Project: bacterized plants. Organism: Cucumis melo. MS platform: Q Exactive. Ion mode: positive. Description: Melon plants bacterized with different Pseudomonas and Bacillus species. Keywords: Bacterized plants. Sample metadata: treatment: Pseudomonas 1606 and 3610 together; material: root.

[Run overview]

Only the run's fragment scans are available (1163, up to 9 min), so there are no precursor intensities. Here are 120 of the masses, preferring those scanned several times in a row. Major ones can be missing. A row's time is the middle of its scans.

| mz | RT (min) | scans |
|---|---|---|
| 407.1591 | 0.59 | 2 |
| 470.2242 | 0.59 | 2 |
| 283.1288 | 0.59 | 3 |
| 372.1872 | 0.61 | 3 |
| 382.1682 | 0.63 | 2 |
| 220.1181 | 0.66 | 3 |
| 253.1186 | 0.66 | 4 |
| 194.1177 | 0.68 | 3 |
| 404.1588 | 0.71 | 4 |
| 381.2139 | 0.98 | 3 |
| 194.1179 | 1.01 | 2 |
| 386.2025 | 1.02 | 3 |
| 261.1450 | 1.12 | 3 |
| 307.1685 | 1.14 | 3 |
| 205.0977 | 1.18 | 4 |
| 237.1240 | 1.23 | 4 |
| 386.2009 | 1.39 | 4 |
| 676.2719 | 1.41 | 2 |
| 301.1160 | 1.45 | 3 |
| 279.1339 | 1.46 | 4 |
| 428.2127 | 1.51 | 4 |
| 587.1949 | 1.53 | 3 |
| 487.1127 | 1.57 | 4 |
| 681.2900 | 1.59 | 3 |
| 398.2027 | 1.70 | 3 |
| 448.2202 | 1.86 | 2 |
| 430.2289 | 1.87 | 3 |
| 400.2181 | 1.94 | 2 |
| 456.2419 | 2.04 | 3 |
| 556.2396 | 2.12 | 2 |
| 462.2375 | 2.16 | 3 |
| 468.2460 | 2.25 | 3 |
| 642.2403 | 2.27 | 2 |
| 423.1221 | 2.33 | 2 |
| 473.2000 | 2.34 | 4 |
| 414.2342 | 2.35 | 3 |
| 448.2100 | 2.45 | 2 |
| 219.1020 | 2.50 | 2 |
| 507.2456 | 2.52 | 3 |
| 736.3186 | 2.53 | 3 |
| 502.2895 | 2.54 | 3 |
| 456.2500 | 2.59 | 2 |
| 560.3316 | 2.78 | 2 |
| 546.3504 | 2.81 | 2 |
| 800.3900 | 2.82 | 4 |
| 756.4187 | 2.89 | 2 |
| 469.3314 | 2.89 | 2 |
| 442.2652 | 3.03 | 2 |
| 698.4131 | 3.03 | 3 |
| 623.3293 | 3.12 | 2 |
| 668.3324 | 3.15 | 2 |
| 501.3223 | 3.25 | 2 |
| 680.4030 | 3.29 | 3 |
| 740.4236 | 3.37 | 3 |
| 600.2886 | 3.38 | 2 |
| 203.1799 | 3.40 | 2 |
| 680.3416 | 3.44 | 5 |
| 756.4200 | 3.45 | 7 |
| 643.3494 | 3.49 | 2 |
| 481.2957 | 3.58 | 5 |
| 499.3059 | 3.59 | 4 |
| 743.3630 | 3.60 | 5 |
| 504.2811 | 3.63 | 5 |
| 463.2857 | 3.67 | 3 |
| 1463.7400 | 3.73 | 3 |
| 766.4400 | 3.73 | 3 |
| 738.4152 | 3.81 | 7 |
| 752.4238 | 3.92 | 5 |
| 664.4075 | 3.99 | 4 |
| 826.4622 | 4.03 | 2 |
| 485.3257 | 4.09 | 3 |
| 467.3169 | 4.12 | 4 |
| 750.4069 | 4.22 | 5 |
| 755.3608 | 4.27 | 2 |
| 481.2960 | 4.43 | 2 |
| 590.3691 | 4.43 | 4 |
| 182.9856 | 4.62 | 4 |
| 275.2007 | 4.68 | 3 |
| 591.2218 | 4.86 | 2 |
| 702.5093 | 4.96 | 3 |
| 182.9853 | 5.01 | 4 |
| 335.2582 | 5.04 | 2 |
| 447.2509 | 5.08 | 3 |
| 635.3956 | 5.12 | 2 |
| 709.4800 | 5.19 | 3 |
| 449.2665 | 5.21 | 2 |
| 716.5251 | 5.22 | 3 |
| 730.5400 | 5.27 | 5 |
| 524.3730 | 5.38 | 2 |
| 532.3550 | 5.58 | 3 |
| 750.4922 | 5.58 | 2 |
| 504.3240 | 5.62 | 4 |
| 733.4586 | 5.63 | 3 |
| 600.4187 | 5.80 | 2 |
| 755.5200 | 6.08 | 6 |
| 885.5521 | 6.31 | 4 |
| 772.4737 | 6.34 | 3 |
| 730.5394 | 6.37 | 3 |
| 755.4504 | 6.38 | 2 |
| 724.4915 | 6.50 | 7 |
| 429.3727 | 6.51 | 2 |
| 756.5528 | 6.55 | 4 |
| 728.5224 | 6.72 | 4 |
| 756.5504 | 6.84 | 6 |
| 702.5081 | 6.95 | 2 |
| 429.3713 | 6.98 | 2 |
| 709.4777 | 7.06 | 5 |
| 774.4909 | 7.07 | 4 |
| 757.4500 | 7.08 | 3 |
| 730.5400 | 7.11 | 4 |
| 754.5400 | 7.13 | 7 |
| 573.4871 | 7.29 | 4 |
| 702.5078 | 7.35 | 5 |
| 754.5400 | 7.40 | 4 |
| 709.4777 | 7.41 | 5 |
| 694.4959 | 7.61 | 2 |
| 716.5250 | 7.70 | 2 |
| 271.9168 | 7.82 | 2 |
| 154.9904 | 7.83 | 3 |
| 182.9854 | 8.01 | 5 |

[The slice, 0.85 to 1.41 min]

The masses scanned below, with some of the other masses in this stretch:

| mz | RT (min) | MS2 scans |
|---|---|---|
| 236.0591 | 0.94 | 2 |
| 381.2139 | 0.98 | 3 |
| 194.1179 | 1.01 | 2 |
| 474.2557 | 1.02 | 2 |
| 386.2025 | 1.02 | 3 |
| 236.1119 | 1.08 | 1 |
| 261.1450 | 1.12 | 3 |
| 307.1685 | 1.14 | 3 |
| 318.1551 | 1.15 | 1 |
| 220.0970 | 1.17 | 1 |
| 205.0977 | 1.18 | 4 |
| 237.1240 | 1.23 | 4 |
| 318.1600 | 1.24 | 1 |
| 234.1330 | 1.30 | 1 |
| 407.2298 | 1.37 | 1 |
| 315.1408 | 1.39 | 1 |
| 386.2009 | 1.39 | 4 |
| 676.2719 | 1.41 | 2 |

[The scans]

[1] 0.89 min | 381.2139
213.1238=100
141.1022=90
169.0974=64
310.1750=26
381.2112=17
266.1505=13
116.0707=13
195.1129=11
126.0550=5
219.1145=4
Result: Ion C18H29N4O5+, likely [M+H]+ of C18H28N4O5; structure open. Confidence 1.00. Class: Polypeptides.
Peak formulas, by exact mass: 381.2112 C18H29N4O5+ (precursor) | 310.1750 C15H24N3O4+ | 266.1505 C13H20N3O3+ | 213.1238 C10H17N2O3+ | 195.1129 C10H15N2O2+ | 169.0974 C8H13N2O2+ | 141.1022 C7H13N2O+ | 126.0550 C6H8NO2+ | 116.0707 C5H10NO2+
Candidates for C18H28N4O5 [M+H]+, with the chance of each: CC(N)C(=O)N1CCCC1C(=O)N1CCCC1C(=O)N1CCCC1C(=O)O (in silico): 0.21 | other: 0.79

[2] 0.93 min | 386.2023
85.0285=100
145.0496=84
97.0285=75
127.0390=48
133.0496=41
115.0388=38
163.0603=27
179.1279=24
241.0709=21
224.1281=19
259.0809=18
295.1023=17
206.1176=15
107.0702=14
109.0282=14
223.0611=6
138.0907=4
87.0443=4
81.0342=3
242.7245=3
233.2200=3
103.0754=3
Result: Ion C15H32NO10+, likely [M+NH4]+ of C15H28O10; structure open. Confidence 0.98.
Peak formulas, by exact mass: 224.1281 C12H18NO3+ | 206.1176 C12H16NO2+ | 179.1279 C8H19O4+ | 163.0603 C6H11O5+ | 145.0496 C6H9O4+ | 133.0496 C5H9O4+ | 127.0390 C6H7O3+ | 115.0388 C5H7O3+ | 109.0282 C6H5O2+ | 107.0702 C4H11O3+ | 97.0285 C5H5O2+ | 85.0285 C4H5O2+
Candidates for C15H28O10 [M+NH4]+, with the chance of each: CCCCOC1OC(COC2OCC(O)C(O)C2O)C(O)C(O)C1O (in silico): 0.07 | CCC(C)OC1OC(COC2OCC(O)C(O)C2O)C(O)C(O)C1O (in silico): 0.05 | CC(C)COC1OC(COC2OCC(O)C(O)C2O)C(O)C(O)C1O (in silico): 0.04 | other: 0.84

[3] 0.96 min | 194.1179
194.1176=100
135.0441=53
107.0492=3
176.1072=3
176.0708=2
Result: Composition C11H16NO2+; not identified further. Confidence 1.00.
Peak formulas, by exact mass: 194.1176 C11H16NO2+ (precursor) | 176.1072 C11H14NO+ | 135.0441 C8H7O2+ | 107.0492 C7H7O+

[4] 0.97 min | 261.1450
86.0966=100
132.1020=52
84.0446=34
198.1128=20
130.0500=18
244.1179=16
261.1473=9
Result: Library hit: gamma-Glutamylleucine; C11H20N2O5; [M+H]+; CC(C)CC(N=C(O)CCC(N)C(=O)O)C(=O)O. Regioisomers cannot be ruled out by MS2.
Peak formulas, by exact mass: 261.1473 C11H21N2O5+ (precursor) | 244.1179 C11H18NO5+ | 198.1128 C10H16NO3+ | 132.1020 C6H14NO2+ | 130.0500 C5H8NO3+ | 86.0966 C5H12N+ | 84.0446 C4H6NO+

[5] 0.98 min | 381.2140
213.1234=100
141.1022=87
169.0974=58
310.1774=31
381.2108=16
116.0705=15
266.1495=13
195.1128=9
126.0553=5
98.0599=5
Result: Ion C18H29N4O5+, likely [M+H]+ of C18H28N4O5; structure open. Confidence 1.00. Class: Polypeptides.
Peak formulas, by exact mass: 381.2108 C18H29N4O5+ (precursor) | 310.1774 C15H24N3O4+ | 266.1495 C13H20N3O3+ | 213.1234 C10H17N2O3+ | 195.1128 C10H15N2O2+ | 169.0974 C8H13N2O2+ | 141.1022 C7H13N2O+ | 126.0553 C6H8NO2+ | 116.0705 C5H10NO2+ | 98.0599 C5H8NO+
Candidates for C18H28N4O5 [M+H]+, with the chance of each: CC(N)C(=O)N1CCCC1C(=O)N1CCCC1C(=O)N1CCCC1C(=O)O (in silico): 0.21 | other: 0.79

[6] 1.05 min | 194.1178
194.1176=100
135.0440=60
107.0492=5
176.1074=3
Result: Composition C11H16NO2+; not identified further. Confidence 1.00.
Peak formulas, by exact mass: 194.1176 C11H16NO2+ (precursor) | 176.1074 C11H14NO+ | 135.0440 C8H7O2+ | 107.0492 C7H7O+

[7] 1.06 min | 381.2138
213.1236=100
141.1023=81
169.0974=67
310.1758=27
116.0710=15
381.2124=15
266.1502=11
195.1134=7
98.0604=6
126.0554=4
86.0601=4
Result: Ion C18H29N4O5+, likely [M+H]+ of C18H28N4O5; structure open. Confidence 1.00. Class: Polypeptides.
Peak formulas, by exact mass: 381.2124 C18H29N4O5+ (precursor) | 310.1758 C15H24N3O4+ | 266.1502 C13H20N3O3+ | 213.1236 C10H17N2O3+ | 195.1134 C10H15N2O2+ | 169.0974 C8H13N2O2+ | 141.1023 C7H13N2O+ | 116.0710 C5H10NO2+ | 98.0604 C5H8NO+
Candidates for C18H28N4O5 [M+H]+, with the chance of each: CC(N)C(=O)N1CCCC1C(=O)N1CCCC1C(=O)N1CCCC1C(=O)O (in silico): 0.21 | other: 0.79

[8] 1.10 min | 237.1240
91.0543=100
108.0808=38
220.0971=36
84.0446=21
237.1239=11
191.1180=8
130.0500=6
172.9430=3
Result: Ion C12H17N2O3+, likely [M+H]+ of C12H16N2O3; structure open. Confidence 0.99.
Peak formulas, by exact mass: 237.1239 C12H17N2O3+ (precursor) | 220.0971 C12H14NO3+ | 191.1180 C11H15N2O+ | 130.0500 C5H8NO3+ | 108.0808 C7H10N+ | 91.0543 C7H7+ | 84.0446 C4H6NO+
Candidates for C12H16N2O3 [M+H]+, with the chance of each: 2-amino-5-(benzylamino)-5-oxopentanoic acid, NC(CCC(=O)NCc1ccccc1)C(=O)O (in silico): 0.22 | other: 0.78

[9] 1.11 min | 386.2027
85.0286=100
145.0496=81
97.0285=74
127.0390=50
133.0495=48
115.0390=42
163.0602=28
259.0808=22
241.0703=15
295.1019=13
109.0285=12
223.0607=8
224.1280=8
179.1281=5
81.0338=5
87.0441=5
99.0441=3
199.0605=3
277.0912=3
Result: Ion C15H32NO10+, likely [M+NH4]+ of C15H28O10; structure open. Confidence 1.00.
Peak formulas, by exact mass: 224.1280 C12H18NO3+ | 179.1281 C8H19O4+ | 163.0602 C6H11O5+ | 145.0496 C6H9O4+ | 133.0495 C5H9O4+ | 127.0390 C6H7O3+ | 115.0390 C5H7O3+ | 109.0285 C6H5O2+ | 97.0285 C5H5O2+ | 87.0441 C4H7O2+ | 85.0286 C4H5O2+ | 81.0338 C5H5O+
Candidates for C15H28O10 [M+NH4]+, with the chance of each: CCCCOC1OC(COC2OCC(O)C(O)C2O)C(O)C(O)C1O (in silico): 0.07 | CCC(C)OC1OC(COC2OCC(O)C(O)C2O)C(O)C(O)C1O (in silico): 0.05 | CC(C)COC1OC(COC2OCC(O)C(O)C2O)C(O)C(O)C1O (in silico): 0.04 | other: 0.84

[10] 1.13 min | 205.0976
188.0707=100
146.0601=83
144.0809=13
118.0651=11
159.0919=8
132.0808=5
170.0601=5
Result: C11H12N2O2, seen as [M+H]+. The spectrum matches Tryptophan, NC(Cc1c[nH]c2ccccc12)C(=O)O (MSI level 2). The isomer O=C(O)CNCc1c[nH]c2ccccc12 fits about as well.
Peak formulas, by exact mass: 188.0707 C11H10NO2+ | 170.0601 C11H8NO+ | 159.0919 C10H11N2+ | 146.0601 C9H8NO+ | 144.0809 C10H10N+ | 132.0808 C9H10N+ | 118.0651 C8H8N+

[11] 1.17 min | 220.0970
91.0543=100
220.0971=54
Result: Comes out with scan 8, and the two masses fit one molecule, C12H16N2O3, as [M+H]+ there and [M+H-NH3]+ here. The ion is then C12H14NO3+.
Peak formulas, by exact mass: 220.0971 C12H14NO3+ (precursor) | 91.0543 C7H7+

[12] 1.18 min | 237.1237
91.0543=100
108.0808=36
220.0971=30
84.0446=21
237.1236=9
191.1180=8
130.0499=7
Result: Ion C12H17N2O3+, likely [M+H]+ of C12H16N2O3; structure open. Confidence 0.99.
Peak formulas, by exact mass: 237.1236 C12H17N2O3+ (precursor) | 220.0971 C12H14NO3+ | 191.1180 C11H15N2O+ | 130.0499 C5H8NO3+ | 108.0808 C7H10N+ | 91.0543 C7H7+ | 84.0446 C4H6NO+
Candidates for C12H16N2O3 [M+H]+, with the chance of each: 2-amino-5-(benzylamino)-5-oxopentanoic acid, NC(CCC(=O)NCc1ccccc1)C(=O)O (in silico): 0.22 | other: 0.78

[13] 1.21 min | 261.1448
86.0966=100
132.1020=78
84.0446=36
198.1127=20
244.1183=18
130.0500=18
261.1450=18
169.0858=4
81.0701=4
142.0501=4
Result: gamma-Glutamylleucine, C11H20N2O5, [M+H]+, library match (level 2). SMILES CC(C)CC(N=C(O)CCC(N)C(=O)O)C(=O)O Stereochemistry is not determined.
Peak formulas, by exact mass: 261.1450 C11H21N2O5+ (precursor) | 244.1183 C11H18NO5+ | 198.1127 C10H16NO3+ | 169.0858 C9H13O3+ | 142.0501 C6H8NO3+ | 132.1020 C6H14NO2+ | 130.0500 C5H8NO3+ | 86.0966 C5H12N+ | 84.0446 C4H6NO+

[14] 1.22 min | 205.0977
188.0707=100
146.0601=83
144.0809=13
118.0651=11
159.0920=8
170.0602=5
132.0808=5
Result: Putatively Tryptophan (C11H12N2O2, [M+H]+): NC(Cc1c[nH]c2ccccc12)C(=O)O Alternative with the same formula: O=C(O)CNCc1c[nH]c2ccccc12.
Peak formulas, by exact mass: 188.0707 C11H10NO2+ | 170.0602 C11H8NO+ | 159.0920 C10H11N2+ | 146.0601 C9H8NO+ | 144.0809 C10H10N+ | 132.0808 C9H10N+ | 118.0651 C8H8N+

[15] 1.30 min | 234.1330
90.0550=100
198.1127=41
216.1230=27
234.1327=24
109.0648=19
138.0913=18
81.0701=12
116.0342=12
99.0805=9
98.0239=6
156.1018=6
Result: Ion C10H20NO5+, likely [M+H]+ of C10H19NO5; structure open. Confidence 1.00.
Peak formulas, by exact mass: 234.1327 C10H20NO5+ (precursor) | 216.1230 C10H18NO4+ | 198.1127 C10H16NO3+ | 156.1018 C8H14NO2+ | 138.0913 C8H12NO+ | 116.0342 C4H6NO3+ | 109.0648 C7H9O+ | 99.0805 C6H11O+ | 98.0239 C4H4NO2+ | 90.0550 C3H8NO2+ | 81.0701 C6H9+
Candidates for C10H19NO5 [M+H]+, with the chance of each: CC(O)C(C)(C)C(O)C(=O)NCCC(=O)O: 0.20 | CCC(C)(CO)C(O)C(=O)NCCC(=O)O (in silico): 0.10 | CC(C)(CCO)C(O)C(=O)NCCC(=O)O: 0.03 | other: 0.67

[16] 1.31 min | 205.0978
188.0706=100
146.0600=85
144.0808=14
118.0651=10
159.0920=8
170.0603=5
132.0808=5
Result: Level 2: Tryptophan | C11H12N2O2 | [M+H]+ | NC(Cc1c[nH]c2ccccc12)C(=O)O Could also be O=C(O)CNCc1c[nH]c2ccccc12.
Peak formulas, by exact mass: 188.0706 C11H10NO2+ | 170.0603 C11H8NO+ | 159.0920 C10H11N2+ | 146.0600 C9H8NO+ | 144.0808 C10H10N+ | 132.0808 C9H10N+ | 118.0651 C8H8N+

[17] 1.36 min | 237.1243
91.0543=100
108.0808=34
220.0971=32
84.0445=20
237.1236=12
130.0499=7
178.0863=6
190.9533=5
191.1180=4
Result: Ion C12H17N2O3+, likely [M+H]+ of C12H16N2O3; structure open. Confidence 0.99.
Peak formulas, by exact mass: 237.1236 C12H17N2O3+ (precursor) | 220.0971 C12H14NO3+ | 191.1180 C11H15N2O+ | 178.0863 C10H12NO2+ | 130.0499 C5H8NO3+ | 108.0808 C7H10N+ | 91.0543 C7H7+ | 84.0445 C4H6NO+
Candidates for C12H16N2O3 [M+H]+, with the chance of each: 2-amino-5-(benzylamino)-5-oxopentanoic acid, NC(CCC(=O)NCc1ccccc1)C(=O)O (in silico): 0.22 | other: 0.78

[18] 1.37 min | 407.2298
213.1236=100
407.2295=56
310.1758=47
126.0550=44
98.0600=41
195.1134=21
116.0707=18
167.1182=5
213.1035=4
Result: Ion C20H31N4O5+, likely [M+H]+ of C20H30N4O5; structure open. Confidence 0.98.
Peak formulas, by exact mass: 407.2295 C20H31N4O5+ (precursor) | 310.1758 C15H24N3O4+ | 213.1236 C10H17N2O3+ | 195.1134 C10H15N2O2+ | 167.1182 C9H15N2O+ | 126.0550 C6H8NO2+ | 116.0707 C5H10NO2+ | 98.0600 C5H8NO+
Candidates for C20H30N4O5 [M+H]+, with the chance of each: O=C(O)C1CCCN1C(=O)C1CCCN1C(=O)C1CCCN1C(=O)C1CCCN1 (in silico): 0.22 | O=C(OC(=O)C1CCCN1C(=O)C1CCCN1)C1CCCN1C(=O)C1CCCN1: 0.04 | other: 0.74

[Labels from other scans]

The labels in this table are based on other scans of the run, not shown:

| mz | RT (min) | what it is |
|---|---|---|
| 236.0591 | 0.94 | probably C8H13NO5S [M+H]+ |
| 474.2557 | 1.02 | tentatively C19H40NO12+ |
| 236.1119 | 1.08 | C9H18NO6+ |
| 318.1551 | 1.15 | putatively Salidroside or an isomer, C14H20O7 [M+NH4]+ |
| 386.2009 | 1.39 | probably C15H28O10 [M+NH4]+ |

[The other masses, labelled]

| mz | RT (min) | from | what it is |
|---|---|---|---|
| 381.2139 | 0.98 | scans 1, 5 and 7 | probably C18H28N4O5 [M+H]+ |
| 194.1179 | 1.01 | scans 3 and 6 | C11H16NO2+ |
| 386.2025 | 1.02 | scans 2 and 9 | probably C15H28O10 [M+NH4]+ |
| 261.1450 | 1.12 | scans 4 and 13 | putatively gamma-Glutamylleucine or an isomer, C11H20N2O5 [M+H]+ |
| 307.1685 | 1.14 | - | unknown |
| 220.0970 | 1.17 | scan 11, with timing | probably [M+H-NH3]+ of the molecule that gives 237.1240 (C12H16N2O3) |
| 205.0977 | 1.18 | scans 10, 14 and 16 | putatively Tryptophan or an isomer, C11H12N2O2 [M+H]+ |
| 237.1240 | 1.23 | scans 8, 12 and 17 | probably C12H16N2O3 [M+H]+ |
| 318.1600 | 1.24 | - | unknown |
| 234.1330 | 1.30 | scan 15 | probably C10H19NO5 [M+H]+ |
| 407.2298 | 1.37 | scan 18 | probably C20H30N4O5 [M+H]+ |
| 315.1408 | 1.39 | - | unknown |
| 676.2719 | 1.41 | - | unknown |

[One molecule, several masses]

- At 1.23 min, 2 masses probably come from one molecule, C12H16N2O3: 237.1240 [M+H]+ and 220.0970 [M+H-NH3]+.